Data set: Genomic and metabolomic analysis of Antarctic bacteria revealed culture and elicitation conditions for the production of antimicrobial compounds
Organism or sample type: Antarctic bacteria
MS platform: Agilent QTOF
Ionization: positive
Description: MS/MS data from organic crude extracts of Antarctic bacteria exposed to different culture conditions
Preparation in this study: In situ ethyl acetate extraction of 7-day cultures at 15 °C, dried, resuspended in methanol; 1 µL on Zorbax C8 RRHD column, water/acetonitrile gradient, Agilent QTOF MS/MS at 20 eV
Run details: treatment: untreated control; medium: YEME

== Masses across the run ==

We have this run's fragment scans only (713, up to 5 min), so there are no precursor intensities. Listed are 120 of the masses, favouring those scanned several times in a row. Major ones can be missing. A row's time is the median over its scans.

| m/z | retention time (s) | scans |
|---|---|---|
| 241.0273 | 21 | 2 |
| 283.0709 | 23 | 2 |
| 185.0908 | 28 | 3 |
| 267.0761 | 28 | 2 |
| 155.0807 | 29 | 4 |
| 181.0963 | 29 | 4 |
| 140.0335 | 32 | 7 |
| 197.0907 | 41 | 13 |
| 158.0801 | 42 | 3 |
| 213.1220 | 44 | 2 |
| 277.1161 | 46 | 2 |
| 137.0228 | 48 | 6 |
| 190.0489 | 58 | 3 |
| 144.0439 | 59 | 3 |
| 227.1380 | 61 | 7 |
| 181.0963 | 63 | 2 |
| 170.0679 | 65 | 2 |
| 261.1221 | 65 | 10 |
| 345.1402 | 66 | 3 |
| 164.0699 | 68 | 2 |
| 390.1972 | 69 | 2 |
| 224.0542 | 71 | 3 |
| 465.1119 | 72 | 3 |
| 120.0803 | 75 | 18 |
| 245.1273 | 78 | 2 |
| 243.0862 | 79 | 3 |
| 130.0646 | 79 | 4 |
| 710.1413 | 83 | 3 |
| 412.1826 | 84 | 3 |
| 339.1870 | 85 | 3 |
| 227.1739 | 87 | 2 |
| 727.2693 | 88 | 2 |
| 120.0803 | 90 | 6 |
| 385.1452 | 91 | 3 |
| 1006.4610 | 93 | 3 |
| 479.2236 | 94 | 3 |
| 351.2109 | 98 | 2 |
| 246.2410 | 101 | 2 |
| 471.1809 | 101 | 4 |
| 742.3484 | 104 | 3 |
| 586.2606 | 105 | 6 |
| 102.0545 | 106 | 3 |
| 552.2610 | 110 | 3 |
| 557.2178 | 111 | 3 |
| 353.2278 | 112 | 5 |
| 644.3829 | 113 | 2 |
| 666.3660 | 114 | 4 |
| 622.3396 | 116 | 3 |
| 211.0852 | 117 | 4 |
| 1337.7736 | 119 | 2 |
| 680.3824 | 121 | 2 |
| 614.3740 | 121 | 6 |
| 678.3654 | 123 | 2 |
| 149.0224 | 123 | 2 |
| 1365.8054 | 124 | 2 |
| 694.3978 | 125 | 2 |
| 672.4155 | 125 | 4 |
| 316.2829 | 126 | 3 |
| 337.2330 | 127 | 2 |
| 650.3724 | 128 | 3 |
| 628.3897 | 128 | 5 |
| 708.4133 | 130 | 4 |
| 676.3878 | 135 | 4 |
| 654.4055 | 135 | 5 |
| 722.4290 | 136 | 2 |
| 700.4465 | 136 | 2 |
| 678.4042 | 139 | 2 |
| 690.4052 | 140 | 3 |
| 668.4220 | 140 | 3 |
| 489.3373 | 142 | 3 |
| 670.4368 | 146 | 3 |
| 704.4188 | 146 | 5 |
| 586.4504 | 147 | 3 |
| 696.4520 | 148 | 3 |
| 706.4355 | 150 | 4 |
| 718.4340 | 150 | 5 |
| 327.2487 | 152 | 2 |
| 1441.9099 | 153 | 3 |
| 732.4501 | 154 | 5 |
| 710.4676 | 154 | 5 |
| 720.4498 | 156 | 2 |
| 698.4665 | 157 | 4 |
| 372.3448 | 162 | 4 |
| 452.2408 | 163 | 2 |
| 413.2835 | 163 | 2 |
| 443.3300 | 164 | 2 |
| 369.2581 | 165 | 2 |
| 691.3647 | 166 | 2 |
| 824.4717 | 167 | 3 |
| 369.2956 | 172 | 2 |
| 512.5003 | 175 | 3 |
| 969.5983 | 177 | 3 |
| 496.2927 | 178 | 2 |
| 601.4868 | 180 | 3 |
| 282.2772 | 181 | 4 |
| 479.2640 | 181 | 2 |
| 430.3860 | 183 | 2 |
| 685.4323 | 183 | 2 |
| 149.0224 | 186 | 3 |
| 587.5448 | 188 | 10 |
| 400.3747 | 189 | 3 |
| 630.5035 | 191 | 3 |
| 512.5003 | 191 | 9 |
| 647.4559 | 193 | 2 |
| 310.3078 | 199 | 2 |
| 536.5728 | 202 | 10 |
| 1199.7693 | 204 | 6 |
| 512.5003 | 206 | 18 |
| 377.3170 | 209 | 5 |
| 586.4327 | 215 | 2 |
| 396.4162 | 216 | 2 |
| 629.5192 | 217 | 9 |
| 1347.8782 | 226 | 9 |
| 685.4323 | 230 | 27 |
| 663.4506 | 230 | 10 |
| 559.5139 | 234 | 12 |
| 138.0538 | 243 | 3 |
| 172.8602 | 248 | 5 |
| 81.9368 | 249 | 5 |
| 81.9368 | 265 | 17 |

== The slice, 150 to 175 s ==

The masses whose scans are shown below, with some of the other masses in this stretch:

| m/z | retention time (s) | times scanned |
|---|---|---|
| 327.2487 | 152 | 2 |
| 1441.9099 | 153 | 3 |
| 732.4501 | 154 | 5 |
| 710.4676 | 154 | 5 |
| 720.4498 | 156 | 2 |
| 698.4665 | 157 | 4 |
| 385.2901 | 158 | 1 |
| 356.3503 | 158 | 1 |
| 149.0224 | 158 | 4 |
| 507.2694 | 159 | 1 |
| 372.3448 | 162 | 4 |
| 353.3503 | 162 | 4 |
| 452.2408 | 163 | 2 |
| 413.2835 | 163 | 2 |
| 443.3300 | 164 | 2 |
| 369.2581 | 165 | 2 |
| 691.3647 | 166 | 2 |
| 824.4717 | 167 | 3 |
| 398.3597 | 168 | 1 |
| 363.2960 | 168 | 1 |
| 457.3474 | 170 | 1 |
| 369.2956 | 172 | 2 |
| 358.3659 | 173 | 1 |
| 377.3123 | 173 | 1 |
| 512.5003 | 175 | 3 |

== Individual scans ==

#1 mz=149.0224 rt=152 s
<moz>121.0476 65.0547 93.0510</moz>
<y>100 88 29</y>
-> Composition C8H5O3+; not identified further. A better scan would help confirm this.

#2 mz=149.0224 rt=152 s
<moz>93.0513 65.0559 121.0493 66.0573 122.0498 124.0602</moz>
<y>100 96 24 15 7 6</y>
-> Ion formula probably C8H5O3+. A better scan would help confirm this. Some main peaks are unassigned, so the spectrum may be mixed.

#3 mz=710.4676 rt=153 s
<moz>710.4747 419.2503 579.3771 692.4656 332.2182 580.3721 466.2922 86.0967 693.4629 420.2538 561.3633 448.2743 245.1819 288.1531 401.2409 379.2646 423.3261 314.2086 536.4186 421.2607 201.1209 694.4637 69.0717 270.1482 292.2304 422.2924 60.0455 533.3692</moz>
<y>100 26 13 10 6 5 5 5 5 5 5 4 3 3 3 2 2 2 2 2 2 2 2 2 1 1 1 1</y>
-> By mass alone: 86.0967 C5H12N+, 60.0455 C2H6NO+. Often a marker: 86.0967 (leucine or isoleucine immonium); isomers are possible.

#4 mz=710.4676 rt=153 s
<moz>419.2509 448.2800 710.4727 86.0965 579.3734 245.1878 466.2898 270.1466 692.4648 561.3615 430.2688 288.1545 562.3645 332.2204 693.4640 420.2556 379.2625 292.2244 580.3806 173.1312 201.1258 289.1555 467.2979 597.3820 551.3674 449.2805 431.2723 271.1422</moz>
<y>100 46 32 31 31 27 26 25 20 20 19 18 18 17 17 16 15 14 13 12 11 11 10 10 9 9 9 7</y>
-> By mass alone: 86.0965 C5H12N+. Often a marker: 86.0965 (leucine or isoleucine immonium); isomers are possible. Ranked ion formulas (unconfirmed): C39H69NO8P+ 0.09.

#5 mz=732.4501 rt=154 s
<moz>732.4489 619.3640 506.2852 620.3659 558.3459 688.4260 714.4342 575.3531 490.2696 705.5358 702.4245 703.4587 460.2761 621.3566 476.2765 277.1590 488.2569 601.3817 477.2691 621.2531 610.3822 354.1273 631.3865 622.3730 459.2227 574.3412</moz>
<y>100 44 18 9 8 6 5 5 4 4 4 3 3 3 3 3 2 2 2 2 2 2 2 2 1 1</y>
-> Ion formula probably C36H63N5NaO9+.
Peak formulas, by exact mass: 277.1590 C20H21O+; 476.2765 C25H38N3O6+; 714.4342 C36H61N5NaO8+ (H2O lost); 732.4489 C36H63N5NaO9+ precursor

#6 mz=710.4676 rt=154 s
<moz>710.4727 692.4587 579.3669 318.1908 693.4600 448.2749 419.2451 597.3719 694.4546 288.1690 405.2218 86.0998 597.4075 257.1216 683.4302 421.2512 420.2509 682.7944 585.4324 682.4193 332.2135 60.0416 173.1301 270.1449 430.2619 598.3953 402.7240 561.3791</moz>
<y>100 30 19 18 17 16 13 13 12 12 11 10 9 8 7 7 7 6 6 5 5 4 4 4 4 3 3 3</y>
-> Neutral losses: H2O to 692.4587.

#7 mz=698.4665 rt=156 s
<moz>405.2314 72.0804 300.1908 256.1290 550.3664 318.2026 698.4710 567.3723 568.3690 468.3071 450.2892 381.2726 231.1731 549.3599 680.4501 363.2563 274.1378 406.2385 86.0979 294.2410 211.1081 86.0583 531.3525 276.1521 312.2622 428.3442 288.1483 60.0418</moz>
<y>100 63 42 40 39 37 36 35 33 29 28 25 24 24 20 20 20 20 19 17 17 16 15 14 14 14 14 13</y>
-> By mass alone: 86.0583 C4H8NO+, 72.0804 C4H10N+.

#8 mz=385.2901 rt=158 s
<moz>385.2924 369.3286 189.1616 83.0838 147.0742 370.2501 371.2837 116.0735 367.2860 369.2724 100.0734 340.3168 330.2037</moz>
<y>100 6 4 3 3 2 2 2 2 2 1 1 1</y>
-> Ion formula probably C20H42NaO5+. This ion alone may not settle the call.

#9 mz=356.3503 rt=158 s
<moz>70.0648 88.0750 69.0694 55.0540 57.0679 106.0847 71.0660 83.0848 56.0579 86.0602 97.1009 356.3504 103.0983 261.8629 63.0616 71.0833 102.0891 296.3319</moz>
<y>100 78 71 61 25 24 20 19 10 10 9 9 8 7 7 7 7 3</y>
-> Tentatively n-oleyldiethanolamine, CCCCCCCCC=CCCCCCCCCN(CCO)CCO or a related isomer (C22H45NO2, [M+H]+).
Peak formulas, by exact mass: 55.0540 C4H7+; 69.0694 C5H9+; 70.0648 C4H8N+; 83.0848 C6H11+; 86.0602 C4H8NO+; 88.0750 C4H10NO+; 97.1009 C7H13+; 106.0847 C4H12NO2+; 356.3504 C22H46NO2+ precursor

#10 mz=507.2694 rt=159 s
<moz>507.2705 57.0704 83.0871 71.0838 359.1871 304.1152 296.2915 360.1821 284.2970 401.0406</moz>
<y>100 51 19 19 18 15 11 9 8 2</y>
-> Likely CCCc1ccc(C2OC(C(O)CO)C3OC(c4ccc(CCC)cc4)OC(CCC)C3O2)cc1 (C29H40O6, [M+Na]+). This ion alone may not settle the call.
Peak formulas, by exact mass: 57.0704 C4H9+; 71.0838 C5H11+; 359.1871 C21H27O5+; 507.2705 C29H40NaO6+ precursor

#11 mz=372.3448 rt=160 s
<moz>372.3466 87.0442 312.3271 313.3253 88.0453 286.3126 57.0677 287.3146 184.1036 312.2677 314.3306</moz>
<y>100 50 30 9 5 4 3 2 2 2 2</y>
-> Ion formula probably C22H46NO3+. A better scan would help confirm this.
Peak formulas, by exact mass: 87.0442 C4H7O2+; 312.3271 C20H42NO+ (C2H4O2 lost); 372.3466 C22H46NO3+ precursor

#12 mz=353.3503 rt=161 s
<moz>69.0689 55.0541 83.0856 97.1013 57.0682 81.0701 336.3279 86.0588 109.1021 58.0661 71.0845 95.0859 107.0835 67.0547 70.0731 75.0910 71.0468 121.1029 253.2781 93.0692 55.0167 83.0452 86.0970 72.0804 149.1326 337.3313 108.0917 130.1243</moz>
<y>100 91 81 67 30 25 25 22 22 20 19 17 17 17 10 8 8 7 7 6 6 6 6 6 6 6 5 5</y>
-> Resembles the [M+NH4]+ spectrum of N-(2-methylpropyl)octadeca-2,4,12-trienamide (CCCCCC=CCCCCCCC=CC=CC(O)=NCC(C)C, m/z 351.3370); the precursor differs by +H2. 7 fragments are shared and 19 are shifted. Likely C22H41NO, observed as [M+NH4]+. Suggests two more hydrogens (a reduced form). The link is tentative.
Peak formulas, by exact mass: 55.0167 C3H3O+; 55.0541 C4H7+; 57.0682 C4H9+; 58.0661 C3H8N+; 67.0547 C5H7+; 69.0689 C5H9+; 71.0845 C5H11+; 81.0701 C6H9+; 83.0856 C6H11+; 86.0588 C4H8NO+; 86.0970 C5H12N+; 93.0692 C7H9+; 95.0859 C7H11+; 97.1013 C7H13+; 107.0835 C8H11+; 109.1021 C8H13+

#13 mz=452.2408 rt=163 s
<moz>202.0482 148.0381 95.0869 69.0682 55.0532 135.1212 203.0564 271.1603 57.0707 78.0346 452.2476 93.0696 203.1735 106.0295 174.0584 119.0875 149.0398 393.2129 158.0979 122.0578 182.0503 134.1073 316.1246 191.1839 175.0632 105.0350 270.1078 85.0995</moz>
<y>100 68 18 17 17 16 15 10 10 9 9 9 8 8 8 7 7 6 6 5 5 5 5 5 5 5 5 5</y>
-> Likely formula C27H33NO5 ([M+H]+, ion C27H34NO5+). Class: Steroids and steroid derivatives.
Peak formulas, by exact mass: 55.0532 C4H7+; 57.0707 C4H9+; 69.0682 C5H9+; 78.0346 C5H4N+; 85.0995 C6H13+; 93.0696 C7H9+; 95.0869 C7H11+; 106.0295 C6H4NO+; 148.0381 C8H6NO2+; 202.0482 C11H8NO3+
Candidates for C27H33NO5 [M+H]+, with the chance of each: GERI-BP001, CC(=O)OC1CCC2(C)C3Cc4c(cc(-c5cccnc5)oc4=O)OC3(C)CCC2C1(C)C: 0.48; COC(=O)C1CCC2(C)C3Cc4c(cc(-c5cccnc5)oc4=O)OC3(C)CCC2C1(C)C: 0.07; something else: 0.45

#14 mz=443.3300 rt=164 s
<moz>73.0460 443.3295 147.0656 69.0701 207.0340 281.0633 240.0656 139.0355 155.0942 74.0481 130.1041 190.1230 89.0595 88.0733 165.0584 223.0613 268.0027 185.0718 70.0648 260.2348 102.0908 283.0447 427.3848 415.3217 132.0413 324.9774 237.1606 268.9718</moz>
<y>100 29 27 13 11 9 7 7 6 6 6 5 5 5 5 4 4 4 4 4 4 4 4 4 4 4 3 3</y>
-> Reads as siloxane background ion. A better scan would help confirm this.

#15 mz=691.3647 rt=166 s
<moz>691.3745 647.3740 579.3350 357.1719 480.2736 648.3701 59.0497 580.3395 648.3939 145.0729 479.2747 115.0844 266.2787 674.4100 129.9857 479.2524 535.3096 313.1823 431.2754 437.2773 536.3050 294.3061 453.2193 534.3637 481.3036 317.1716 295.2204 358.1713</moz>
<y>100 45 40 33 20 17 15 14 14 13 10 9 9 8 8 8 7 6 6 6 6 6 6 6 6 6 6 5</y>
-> Neutral losses: CO2 to 647.3740. By mass alone: 59.0497 C3H7O+.

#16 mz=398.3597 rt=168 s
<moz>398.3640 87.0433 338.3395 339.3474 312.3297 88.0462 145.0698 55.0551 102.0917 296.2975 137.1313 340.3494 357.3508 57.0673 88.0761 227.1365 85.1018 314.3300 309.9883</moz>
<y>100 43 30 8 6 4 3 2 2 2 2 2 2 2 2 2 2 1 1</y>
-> Ion formula probably C24H48NO3+.
Peak formulas, by exact mass: 55.0551 C4H7+; 87.0433 C4H7O2+; 102.0917 C5H12NO+; 137.1313 C10H17+; 338.3395 C22H44NO+ (C2H4O2 lost); 398.3640 C24H48NO3+ precursor

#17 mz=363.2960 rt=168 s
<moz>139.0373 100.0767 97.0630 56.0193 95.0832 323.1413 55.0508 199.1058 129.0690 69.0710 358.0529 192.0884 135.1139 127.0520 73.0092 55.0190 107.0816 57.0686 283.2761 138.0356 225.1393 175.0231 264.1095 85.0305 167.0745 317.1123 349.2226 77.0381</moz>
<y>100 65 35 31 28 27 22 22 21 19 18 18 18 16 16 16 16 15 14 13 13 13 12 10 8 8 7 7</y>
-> By mass alone: 100.0767 C5H10NO+, 69.0710 C5H9+, 57.0686 C4H9+, 55.0190 C3H3O+.

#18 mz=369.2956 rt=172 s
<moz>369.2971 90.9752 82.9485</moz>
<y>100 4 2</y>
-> Reads as siloxane background ion. A better scan would help confirm this.

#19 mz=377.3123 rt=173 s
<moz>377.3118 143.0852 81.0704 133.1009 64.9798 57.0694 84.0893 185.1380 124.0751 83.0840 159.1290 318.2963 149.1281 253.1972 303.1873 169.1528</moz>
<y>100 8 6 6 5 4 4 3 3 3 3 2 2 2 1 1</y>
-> By mass alone: 143.0852 C11H11+, 133.1009 C10H13+, 83.0840 C6H11+, 81.0704 C6H9+, 57.0694 C4H9+.

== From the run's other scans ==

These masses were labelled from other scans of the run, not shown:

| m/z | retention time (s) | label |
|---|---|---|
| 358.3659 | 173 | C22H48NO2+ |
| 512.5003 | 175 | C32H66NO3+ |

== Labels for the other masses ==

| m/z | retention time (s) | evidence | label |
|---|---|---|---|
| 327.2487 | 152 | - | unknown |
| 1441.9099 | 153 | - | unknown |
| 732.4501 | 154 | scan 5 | tentatively C36H63N5NaO9+ |
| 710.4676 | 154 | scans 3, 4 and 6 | unknown |
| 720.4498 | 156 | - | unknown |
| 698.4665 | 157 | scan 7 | unknown |
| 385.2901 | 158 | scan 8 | tentatively C20H42NaO5+ |
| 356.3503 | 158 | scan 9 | tentatively n-oleyldiethanolamine or an isomer, C22H45NO2 [M+H]+, usually a lab contaminant |
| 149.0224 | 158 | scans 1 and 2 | probably C8H5O3+ |
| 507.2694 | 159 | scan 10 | likely CCCc1ccc(C2OC(C(O)CO)C3OC(c4ccc(CCC)cc4)OC(CCC)C3O2)cc1, C29H40O6 [M+Na]+ |
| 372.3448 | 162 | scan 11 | tentatively C22H46NO3+ |
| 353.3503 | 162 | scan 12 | probably C22H41NO [M+NH4]+ |
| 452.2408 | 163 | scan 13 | probably C27H33NO5 [M+H]+ |
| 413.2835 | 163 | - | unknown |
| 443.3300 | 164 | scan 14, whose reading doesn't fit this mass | unknown |
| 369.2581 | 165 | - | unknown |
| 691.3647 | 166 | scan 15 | unknown |
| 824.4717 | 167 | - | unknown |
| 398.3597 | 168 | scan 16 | tentatively C24H48NO3+ |
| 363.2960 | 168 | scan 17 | unknown |
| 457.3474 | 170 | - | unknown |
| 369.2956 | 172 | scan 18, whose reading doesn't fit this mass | unknown |
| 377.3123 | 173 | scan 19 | unknown |